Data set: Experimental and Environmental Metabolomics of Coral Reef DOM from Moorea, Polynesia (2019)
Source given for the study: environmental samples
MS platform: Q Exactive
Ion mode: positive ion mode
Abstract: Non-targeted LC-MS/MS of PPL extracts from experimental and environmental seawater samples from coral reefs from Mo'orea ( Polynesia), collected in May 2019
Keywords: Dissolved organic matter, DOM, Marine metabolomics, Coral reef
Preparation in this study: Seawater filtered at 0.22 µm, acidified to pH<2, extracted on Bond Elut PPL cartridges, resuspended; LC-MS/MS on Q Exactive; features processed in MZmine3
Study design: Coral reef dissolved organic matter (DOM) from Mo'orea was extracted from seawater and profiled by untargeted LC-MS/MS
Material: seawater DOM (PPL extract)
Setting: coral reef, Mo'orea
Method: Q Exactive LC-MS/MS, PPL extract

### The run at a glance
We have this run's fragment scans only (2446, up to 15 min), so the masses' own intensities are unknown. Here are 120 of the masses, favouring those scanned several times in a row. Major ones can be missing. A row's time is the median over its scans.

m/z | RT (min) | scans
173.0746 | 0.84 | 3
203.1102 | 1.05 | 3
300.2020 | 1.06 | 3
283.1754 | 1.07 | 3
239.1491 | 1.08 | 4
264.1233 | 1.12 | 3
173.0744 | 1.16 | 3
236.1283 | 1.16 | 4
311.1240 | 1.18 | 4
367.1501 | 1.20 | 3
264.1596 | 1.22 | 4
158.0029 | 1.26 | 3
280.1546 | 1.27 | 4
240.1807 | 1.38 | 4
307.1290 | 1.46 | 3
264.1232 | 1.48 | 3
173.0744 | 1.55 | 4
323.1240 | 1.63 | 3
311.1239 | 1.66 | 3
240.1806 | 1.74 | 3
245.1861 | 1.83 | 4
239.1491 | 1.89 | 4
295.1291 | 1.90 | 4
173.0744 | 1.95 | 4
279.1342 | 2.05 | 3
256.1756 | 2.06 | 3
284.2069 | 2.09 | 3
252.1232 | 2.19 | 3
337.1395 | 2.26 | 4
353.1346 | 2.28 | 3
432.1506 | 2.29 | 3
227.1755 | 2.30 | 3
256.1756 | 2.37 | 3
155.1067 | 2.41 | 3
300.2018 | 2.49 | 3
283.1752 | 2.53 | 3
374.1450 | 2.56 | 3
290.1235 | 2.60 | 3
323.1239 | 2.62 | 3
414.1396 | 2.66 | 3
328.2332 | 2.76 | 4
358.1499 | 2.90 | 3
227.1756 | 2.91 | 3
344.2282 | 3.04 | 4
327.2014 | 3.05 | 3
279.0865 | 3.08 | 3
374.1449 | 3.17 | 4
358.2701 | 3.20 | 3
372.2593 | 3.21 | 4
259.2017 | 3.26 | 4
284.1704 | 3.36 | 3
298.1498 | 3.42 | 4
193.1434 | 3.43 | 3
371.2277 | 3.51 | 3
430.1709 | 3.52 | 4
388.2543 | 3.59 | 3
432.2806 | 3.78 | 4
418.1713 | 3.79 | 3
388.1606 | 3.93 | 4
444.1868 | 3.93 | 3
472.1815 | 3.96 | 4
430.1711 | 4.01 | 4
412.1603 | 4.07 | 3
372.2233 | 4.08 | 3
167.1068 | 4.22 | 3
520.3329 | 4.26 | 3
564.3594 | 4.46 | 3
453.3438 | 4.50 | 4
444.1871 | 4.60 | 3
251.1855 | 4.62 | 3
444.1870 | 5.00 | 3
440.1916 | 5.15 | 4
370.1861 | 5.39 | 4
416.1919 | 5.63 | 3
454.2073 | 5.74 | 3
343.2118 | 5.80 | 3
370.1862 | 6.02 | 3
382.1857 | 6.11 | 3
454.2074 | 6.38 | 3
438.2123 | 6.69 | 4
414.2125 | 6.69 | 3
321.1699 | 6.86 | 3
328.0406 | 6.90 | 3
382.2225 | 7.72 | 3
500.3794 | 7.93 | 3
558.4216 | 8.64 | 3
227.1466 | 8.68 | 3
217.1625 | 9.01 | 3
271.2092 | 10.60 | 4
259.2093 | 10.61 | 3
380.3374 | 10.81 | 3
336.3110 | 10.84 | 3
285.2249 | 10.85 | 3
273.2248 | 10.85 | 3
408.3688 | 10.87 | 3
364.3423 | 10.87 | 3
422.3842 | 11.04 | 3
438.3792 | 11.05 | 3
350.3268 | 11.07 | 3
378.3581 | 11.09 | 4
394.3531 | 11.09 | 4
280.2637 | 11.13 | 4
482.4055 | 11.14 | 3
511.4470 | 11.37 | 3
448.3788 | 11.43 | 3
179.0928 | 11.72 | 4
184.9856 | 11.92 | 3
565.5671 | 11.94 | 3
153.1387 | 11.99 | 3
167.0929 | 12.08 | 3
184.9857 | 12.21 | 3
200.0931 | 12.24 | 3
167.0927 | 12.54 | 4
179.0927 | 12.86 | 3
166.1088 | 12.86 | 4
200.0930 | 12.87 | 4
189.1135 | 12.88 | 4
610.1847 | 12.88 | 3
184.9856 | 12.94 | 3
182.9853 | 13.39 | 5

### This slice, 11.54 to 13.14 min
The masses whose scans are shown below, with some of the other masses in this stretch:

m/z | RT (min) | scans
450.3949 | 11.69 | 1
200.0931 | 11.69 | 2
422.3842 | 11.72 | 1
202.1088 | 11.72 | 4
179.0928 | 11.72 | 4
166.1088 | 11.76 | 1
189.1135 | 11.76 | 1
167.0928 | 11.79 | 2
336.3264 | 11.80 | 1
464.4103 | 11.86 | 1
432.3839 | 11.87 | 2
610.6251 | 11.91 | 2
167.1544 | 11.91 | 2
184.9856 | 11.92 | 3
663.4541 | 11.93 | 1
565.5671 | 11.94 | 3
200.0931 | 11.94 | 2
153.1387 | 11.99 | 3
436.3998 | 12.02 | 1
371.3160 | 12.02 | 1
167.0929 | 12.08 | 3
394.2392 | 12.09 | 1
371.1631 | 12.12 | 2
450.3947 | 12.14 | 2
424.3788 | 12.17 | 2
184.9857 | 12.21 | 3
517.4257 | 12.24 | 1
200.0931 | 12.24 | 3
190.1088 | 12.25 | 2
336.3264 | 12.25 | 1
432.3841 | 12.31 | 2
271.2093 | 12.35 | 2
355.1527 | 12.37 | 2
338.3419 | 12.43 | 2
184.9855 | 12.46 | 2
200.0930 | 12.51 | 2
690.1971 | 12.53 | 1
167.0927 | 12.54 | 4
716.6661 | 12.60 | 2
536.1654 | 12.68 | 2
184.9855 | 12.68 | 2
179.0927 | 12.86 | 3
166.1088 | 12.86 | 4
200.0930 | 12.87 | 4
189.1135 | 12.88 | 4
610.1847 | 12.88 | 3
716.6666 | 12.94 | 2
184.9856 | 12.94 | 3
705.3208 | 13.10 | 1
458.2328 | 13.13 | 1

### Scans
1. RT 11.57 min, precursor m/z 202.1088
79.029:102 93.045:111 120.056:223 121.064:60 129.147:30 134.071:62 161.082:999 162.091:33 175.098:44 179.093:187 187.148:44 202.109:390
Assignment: The ion is C10H12N5+.
Peak assignments:
- 79.029 = C4H3N2+
- 93.045 = C5H5N2+
- 120.056 = C6H6N3+ (C4H6N2 lost)
- 134.071 = C7H8N3+ (C3H4N2 lost)
- 161.082 = C8H9N4+ (C2H3N lost)
- 175.098 = C9H11N4+ (HCN lost)
- 202.109 = C10H12N5+ precursor

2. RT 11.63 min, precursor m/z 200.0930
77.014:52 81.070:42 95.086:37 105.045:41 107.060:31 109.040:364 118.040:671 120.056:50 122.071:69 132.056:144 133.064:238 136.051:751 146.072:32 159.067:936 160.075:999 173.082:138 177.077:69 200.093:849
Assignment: The ion is C10H10N5+.
Peak assignments:
- 77.014 = C4HN2+
- 105.045 = C6H5N2+ (C4H5N3 lost)
- 118.040 = C6H4N3+ (C4H6N2 lost)
- 120.056 = C6H6N3+ (C4H4N2 lost)
- 122.071 = C6H8N3+ (C4H2N2 lost)
- 132.056 = C7H6N3+ (C3H4N2 lost)
- 133.064 = C7H7N3+•
- 159.067 = C8H7N4+ (C2H3N lost)
- 160.075 = C8H8N4+•
- 173.082 = C9H9N4+ (HCN lost)
- 200.093 = C10H10N5+ precursor

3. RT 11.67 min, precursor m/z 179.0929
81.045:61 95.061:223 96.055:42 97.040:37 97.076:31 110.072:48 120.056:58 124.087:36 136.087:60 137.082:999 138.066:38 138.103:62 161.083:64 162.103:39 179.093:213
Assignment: The ion is C8H11N4O+.
Peak assignments:
- 81.045 = C4H5N2+ (C4H6N2O lost)
- 95.061 = C5H7N2+ (C3H4N2O lost)
- 96.055 = C4H6N3+ (C4H5NO lost)
- 110.072 = C5H8N3+ (C3H3NO lost)
- 120.056 = C6H6N3+ (C2H5NO lost)
- 136.087 = C7H10N3+ (HNCO lost)
- 137.082 = C6H9N4+ (C2H2O lost)
- 161.083 = C8H9N4+ (H2O lost)
- 179.093 = C8H11N4O+ precursor

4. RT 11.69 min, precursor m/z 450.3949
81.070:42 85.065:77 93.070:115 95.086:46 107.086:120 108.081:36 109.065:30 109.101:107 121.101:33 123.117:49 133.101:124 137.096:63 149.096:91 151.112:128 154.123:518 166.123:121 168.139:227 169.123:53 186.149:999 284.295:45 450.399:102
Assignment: C28H52NO3+; most likely C28H51NO3 as [M+H]+. No structure assigned.
Peak assignments:
- 81.070 = C6H9+
- 85.065 = C5H9O+
- 93.070 = C7H9+
- 95.086 = C7H11+
- 107.086 = C8H11+
- 109.101 = C8H13+
- 123.117 = C9H15+
- 133.101 = C10H13+
- 137.096 = C9H13O+
- 149.096 = C10H13O+
- 151.112 = C10H15O+
- 154.123 = C9H16NO+
- 166.123 = C10H16NO+
- 168.139 = C10H18NO+
- 169.123 = C10H17O2+
- 186.149 = C10H20NO2+
- 284.295 = C18H38NO+
- 450.399 = C28H52NO3+ precursor

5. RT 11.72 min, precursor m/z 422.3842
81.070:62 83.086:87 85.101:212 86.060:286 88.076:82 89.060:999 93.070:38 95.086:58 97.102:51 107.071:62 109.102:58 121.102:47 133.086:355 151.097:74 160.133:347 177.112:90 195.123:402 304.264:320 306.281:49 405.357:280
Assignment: The ion is C23H52NO5+.
Peak assignments:
- 81.070 = C6H9+
- 83.086 = C6H11+
- 85.101 = C6H13+
- 95.086 = C7H11+
- 97.102 = C7H13+
- 107.071 = C4H11O3+
- 109.102 = C8H13+
- 121.102 = C9H13+
- 151.097 = C6H15O4+
- 160.133 = C8H18NO2+
- 195.123 = C8H19O5+
- 405.357 = C23H49O5+ (NH3 lost)

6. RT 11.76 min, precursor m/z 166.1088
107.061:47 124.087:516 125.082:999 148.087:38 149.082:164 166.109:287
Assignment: The ion is C7H12N5+.
Peak assignments:
- 107.061 = C6H7N2+ (CH5N3 lost)
- 124.087 = C6H10N3+ (CH2N2 lost)
- 125.082 = C5H9N4+ (C2H3N lost)
- 149.082 = C7H9N4+ (NH3 lost)
- 166.109 = C7H12N5+ precursor

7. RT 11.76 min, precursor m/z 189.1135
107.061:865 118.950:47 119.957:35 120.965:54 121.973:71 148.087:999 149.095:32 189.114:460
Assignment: The ion is C10H13N4+.
Peak assignments:
- 107.061 = C6H7N2+ (C4H6N2 lost)
- 148.087 = C8H10N3+ (C2H3N lost)
- 189.114 = C10H13N4+ precursor

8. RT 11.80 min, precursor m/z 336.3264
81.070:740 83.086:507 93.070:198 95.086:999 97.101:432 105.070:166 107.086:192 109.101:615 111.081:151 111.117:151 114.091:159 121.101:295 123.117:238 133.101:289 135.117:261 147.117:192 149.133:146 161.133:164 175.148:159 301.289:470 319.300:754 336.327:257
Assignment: C22H42NO+; most likely C22H41NO as [M+H]+. No structure assigned.
Peak assignments:
- 81.070 = C6H9+
- 83.086 = C6H11+
- 93.070 = C7H9+
- 95.086 = C7H11+
- 97.101 = C7H13+
- 105.070 = C8H9+
- 107.086 = C8H11+
- 109.101 = C8H13+
- 111.081 = C7H11O+
- 111.117 = C8H15+
- 114.091 = C6H12NO+
- 121.101 = C9H13+
- 123.117 = C9H15+
- 133.101 = C10H13+
- 135.117 = C10H15+
- 147.117 = C11H15+
- 149.133 = C11H17+
- 161.133 = C12H17+
- 175.148 = C13H19+
- 301.289 = C22H37+ (H2O + NH3 lost)
- 319.300 = C22H39O+ (NH3 lost)
- 336.327 = C22H42NO+ precursor

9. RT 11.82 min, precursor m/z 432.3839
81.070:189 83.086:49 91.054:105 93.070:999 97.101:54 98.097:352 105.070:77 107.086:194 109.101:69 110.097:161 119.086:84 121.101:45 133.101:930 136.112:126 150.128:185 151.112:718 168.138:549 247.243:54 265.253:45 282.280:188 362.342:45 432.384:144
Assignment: C28H50NO2+; most likely C28H49NO2 as [M+H]+. No structure assigned.
Peak assignments:
- 81.070 = C6H9+
- 83.086 = C6H11+
- 91.054 = C7H7+
- 93.070 = C7H9+
- 97.101 = C7H13+
- 98.097 = C6H12N+
- 105.070 = C8H9+
- 107.086 = C8H11+
- 109.101 = C8H13+
- 110.097 = C7H12N+
- 119.086 = C9H11+
- 121.101 = C9H13+
- 133.101 = C10H13+
- 136.112 = C9H14N+
- 150.128 = C10H16N+
- 151.112 = C10H15O+
- 168.138 = C10H18NO+
- 247.243 = C18H31+
- 265.253 = C18H33O+
- 282.280 = C18H36NO+
- 362.342 = C24H44NO+ (C4H6O lost)
- 432.384 = C28H50NO2+ precursor

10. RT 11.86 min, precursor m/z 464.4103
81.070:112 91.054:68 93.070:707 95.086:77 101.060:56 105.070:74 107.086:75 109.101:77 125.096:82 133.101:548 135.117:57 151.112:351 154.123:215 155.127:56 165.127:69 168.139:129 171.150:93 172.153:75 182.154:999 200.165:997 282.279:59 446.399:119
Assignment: The ion is C29H54NO3+.
Peak assignments:
- 81.070 = C6H9+
- 91.054 = C7H7+
- 93.070 = C7H9+
- 95.086 = C7H11+
- 101.060 = C5H9O2+
- 105.070 = C8H9+
- 107.086 = C8H11+
- 109.101 = C8H13+
- 125.096 = C8H13O+
- 133.101 = C10H13+
- 135.117 = C10H15+
- 151.112 = C10H15O+
- 154.123 = C9H16NO+
- 165.127 = C11H17O+
- 168.139 = C10H18NO+
- 182.154 = C11H20NO+
- 200.165 = C11H22NO2+
- 282.279 = C18H36NO+
- 446.399 = C29H52NO2+ (H2O lost)

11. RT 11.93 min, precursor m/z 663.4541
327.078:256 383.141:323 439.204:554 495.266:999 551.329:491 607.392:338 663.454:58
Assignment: Tris(2,4-di-tert-butylphenyl)phosphate, C42H63O4P, [M+H]+, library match (level 2). SMILES CC(C)(C)c1ccc(OP(=O)(Oc2ccc(C(C)(C)C)cc2C(C)(C)C)Oc2ccc(C(C)(C)C)cc2C(C)(C)C)c(C(C)(C)C)c1. Compound class: Organic phosphoric acids and derivatives.
Peak assignments:
- 383.141 = C22H24O4P+
- 439.204 = C26H32O4P+
- 495.266 = C30H40O4P+
- 551.329 = C34H48O4P+
- 607.392 = C38H56O4P+ (C4H8 lost)
- 663.454 = C42H64O4P+ precursor

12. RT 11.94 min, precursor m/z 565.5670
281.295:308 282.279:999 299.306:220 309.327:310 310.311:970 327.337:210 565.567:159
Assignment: The ion is C36H73N2O2+. Class: Fatty Acyls.
Peak assignments:
- 281.295 = C18H37N2+
- 282.279 = C18H36NO+
- 299.306 = C18H39N2O+
- 309.327 = C20H41N2+
- 310.311 = C20H40NO+
- 327.337 = C20H43N2O+
- 565.567 = C36H73N2O2+ precursor

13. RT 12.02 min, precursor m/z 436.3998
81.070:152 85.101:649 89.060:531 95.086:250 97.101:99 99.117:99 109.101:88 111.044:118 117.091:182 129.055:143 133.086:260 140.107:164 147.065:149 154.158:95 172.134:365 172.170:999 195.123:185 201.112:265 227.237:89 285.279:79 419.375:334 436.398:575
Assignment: The ion is C24H54NO5+.
Peak assignments:
- 81.070 = C6H9+
- 85.101 = C6H13+
- 95.086 = C7H11+
- 97.101 = C7H13+
- 99.117 = C7H15+
- 109.101 = C8H13+
- 111.044 = C6H7O2+
- 117.091 = C6H13O2+
- 129.055 = C6H9O3+
- 147.065 = C6H11O4+
- 154.158 = C10H20N+
- 172.134 = C9H18NO2+
- 172.170 = C10H22NO+
- 195.123 = C8H19O5+
- 227.237 = C15H31O+
- 419.375 = C24H51O5+ (NH3 lost)
- 436.398 = C24H54NO5+ precursor

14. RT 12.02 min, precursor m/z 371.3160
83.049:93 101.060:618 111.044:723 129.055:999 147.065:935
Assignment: Level 2: Di(2-ethylhexyl) adipate | C22H42O4 | [M+H]+ | CCCCC(CC)COC(=O)CCCCC(=O)OCC(CC)CCCC. Belongs to Lipids and lipid-like molecules > Fatty Acyls.
Peak assignments:
- 83.049 = C5H7O+
- 101.060 = C5H9O2+
- 111.044 = C6H7O2+
- 129.055 = C6H9O3+
- 147.065 = C6H11O4+

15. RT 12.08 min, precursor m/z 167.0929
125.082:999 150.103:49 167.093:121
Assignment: C7H11N4O+; most likely C7H10N4O as [M+H]+. No structure assigned. Class: Organonitrogen compounds.
Peak assignments:
- 125.082 = C5H9N4+ (C2H2O lost)
- 167.093 = C7H11N4O+ precursor
Chance of each structure for C7H10N4O [M+H]+:
- CC(=O)Nc1nc(C)nc(C)n1 (in silico): 0.06
- CC(=O)Nc1nnc(C)c(C)n1 (in silico): 0.05
- N-[6-(methylamino)pyrimidin-4-yl]acetamide, CNc1cc(NC(C)=O)ncn1: 0.04
- none of these: 0.85

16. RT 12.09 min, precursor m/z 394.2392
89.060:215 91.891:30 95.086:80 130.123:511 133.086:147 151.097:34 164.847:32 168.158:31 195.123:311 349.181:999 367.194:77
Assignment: Precursor loses C2H7N to 349.181. Low-mass fragments fit 133.086 C6H13O3+, 130.123 C7H16NO+, 95.086 C7H11+, 89.060 C4H9O2+. Often a marker: 89.060 (polyethylene glycol unit); isomers are possible. No formula scored well. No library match.

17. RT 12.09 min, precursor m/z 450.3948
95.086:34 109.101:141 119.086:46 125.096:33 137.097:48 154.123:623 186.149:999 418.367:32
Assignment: C28H52NO3+; most likely C28H51NO3 as [M+H]+. No structure assigned. Class: Fatty Acyls.
Peak assignments:
- 109.101 = C8H13+
- 119.086 = C9H11+
- 137.097 = C9H13O+
- 154.123 = C9H16NO+
- 186.149 = C10H20NO2+
Chance of each structure for C28H51NO3 [M+H]+:
- CCCCCCCCC=CCCCCCCCC(=O)NCC1(CC(=O)OC)CCCCC1 (in silico): 0.15
- none of these: 0.85

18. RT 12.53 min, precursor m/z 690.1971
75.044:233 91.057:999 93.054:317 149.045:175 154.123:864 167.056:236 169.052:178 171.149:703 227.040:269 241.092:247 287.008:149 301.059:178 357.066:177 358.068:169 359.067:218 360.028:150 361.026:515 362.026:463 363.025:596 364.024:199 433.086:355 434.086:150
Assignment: Low-mass fragments fit 171.149 C9H19N2O+, 154.123 C9H16NO+, 93.054 C3H9O3+, 75.044 C3H7O2+. No formula scored well. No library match.

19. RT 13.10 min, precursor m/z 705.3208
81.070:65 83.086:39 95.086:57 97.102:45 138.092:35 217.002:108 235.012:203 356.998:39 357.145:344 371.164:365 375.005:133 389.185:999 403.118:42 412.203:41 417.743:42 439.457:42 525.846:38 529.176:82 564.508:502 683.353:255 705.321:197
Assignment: Low-mass fragments fit 95.086 C7H11+, 81.070 C6H9+. No formula scored well. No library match.

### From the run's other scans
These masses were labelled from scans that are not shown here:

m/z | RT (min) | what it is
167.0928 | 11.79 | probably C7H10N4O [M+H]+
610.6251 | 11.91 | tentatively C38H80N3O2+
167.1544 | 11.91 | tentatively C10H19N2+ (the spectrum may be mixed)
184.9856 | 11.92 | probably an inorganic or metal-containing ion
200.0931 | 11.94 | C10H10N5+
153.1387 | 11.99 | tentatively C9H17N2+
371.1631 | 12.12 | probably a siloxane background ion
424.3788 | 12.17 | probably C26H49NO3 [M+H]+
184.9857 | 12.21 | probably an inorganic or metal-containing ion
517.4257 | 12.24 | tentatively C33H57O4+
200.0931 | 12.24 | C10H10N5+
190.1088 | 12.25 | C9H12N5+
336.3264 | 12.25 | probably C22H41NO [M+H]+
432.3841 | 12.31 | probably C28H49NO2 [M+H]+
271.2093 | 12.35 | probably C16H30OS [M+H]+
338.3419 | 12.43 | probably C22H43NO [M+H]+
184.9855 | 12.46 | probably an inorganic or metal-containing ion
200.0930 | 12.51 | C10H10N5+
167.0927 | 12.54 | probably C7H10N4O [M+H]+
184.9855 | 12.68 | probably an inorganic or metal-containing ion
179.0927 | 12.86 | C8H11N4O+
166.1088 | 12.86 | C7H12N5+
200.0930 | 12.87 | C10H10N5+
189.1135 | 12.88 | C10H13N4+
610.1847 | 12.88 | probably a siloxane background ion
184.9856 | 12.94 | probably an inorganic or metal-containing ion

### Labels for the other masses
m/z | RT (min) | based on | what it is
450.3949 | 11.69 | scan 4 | probably C28H51NO3 [M+H]+
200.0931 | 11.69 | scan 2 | C10H10N5+
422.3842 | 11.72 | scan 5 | C23H52NO5+
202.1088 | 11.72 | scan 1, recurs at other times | C10H12N5+ (perhaps background, or a peak's tail)
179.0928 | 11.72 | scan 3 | C8H11N4O+
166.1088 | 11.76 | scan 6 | C7H12N5+
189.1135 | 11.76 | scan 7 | C10H13N4+
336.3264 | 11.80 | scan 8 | probably C22H41NO [M+H]+
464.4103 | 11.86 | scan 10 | C29H54NO3+
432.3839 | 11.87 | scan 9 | probably C28H49NO2 [M+H]+
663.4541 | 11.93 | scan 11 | putatively Tris(2,4-di-tert-butylphenyl)phosphate, C42H63O4P [M+H]+, usually a lab contaminant
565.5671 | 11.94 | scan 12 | C36H73N2O2+
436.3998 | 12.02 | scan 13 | C24H54NO5+
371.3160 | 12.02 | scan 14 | putatively Di(2-ethylhexyl) adipate, C22H42O4 [M+H]+, usually a lab contaminant
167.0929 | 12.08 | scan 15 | probably C7H10N4O [M+H]+
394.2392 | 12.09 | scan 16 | no label
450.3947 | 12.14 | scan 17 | probably C28H51NO3 [M+H]+
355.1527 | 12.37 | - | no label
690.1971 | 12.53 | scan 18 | no label
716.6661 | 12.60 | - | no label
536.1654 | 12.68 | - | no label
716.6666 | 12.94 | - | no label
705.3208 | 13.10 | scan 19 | no label
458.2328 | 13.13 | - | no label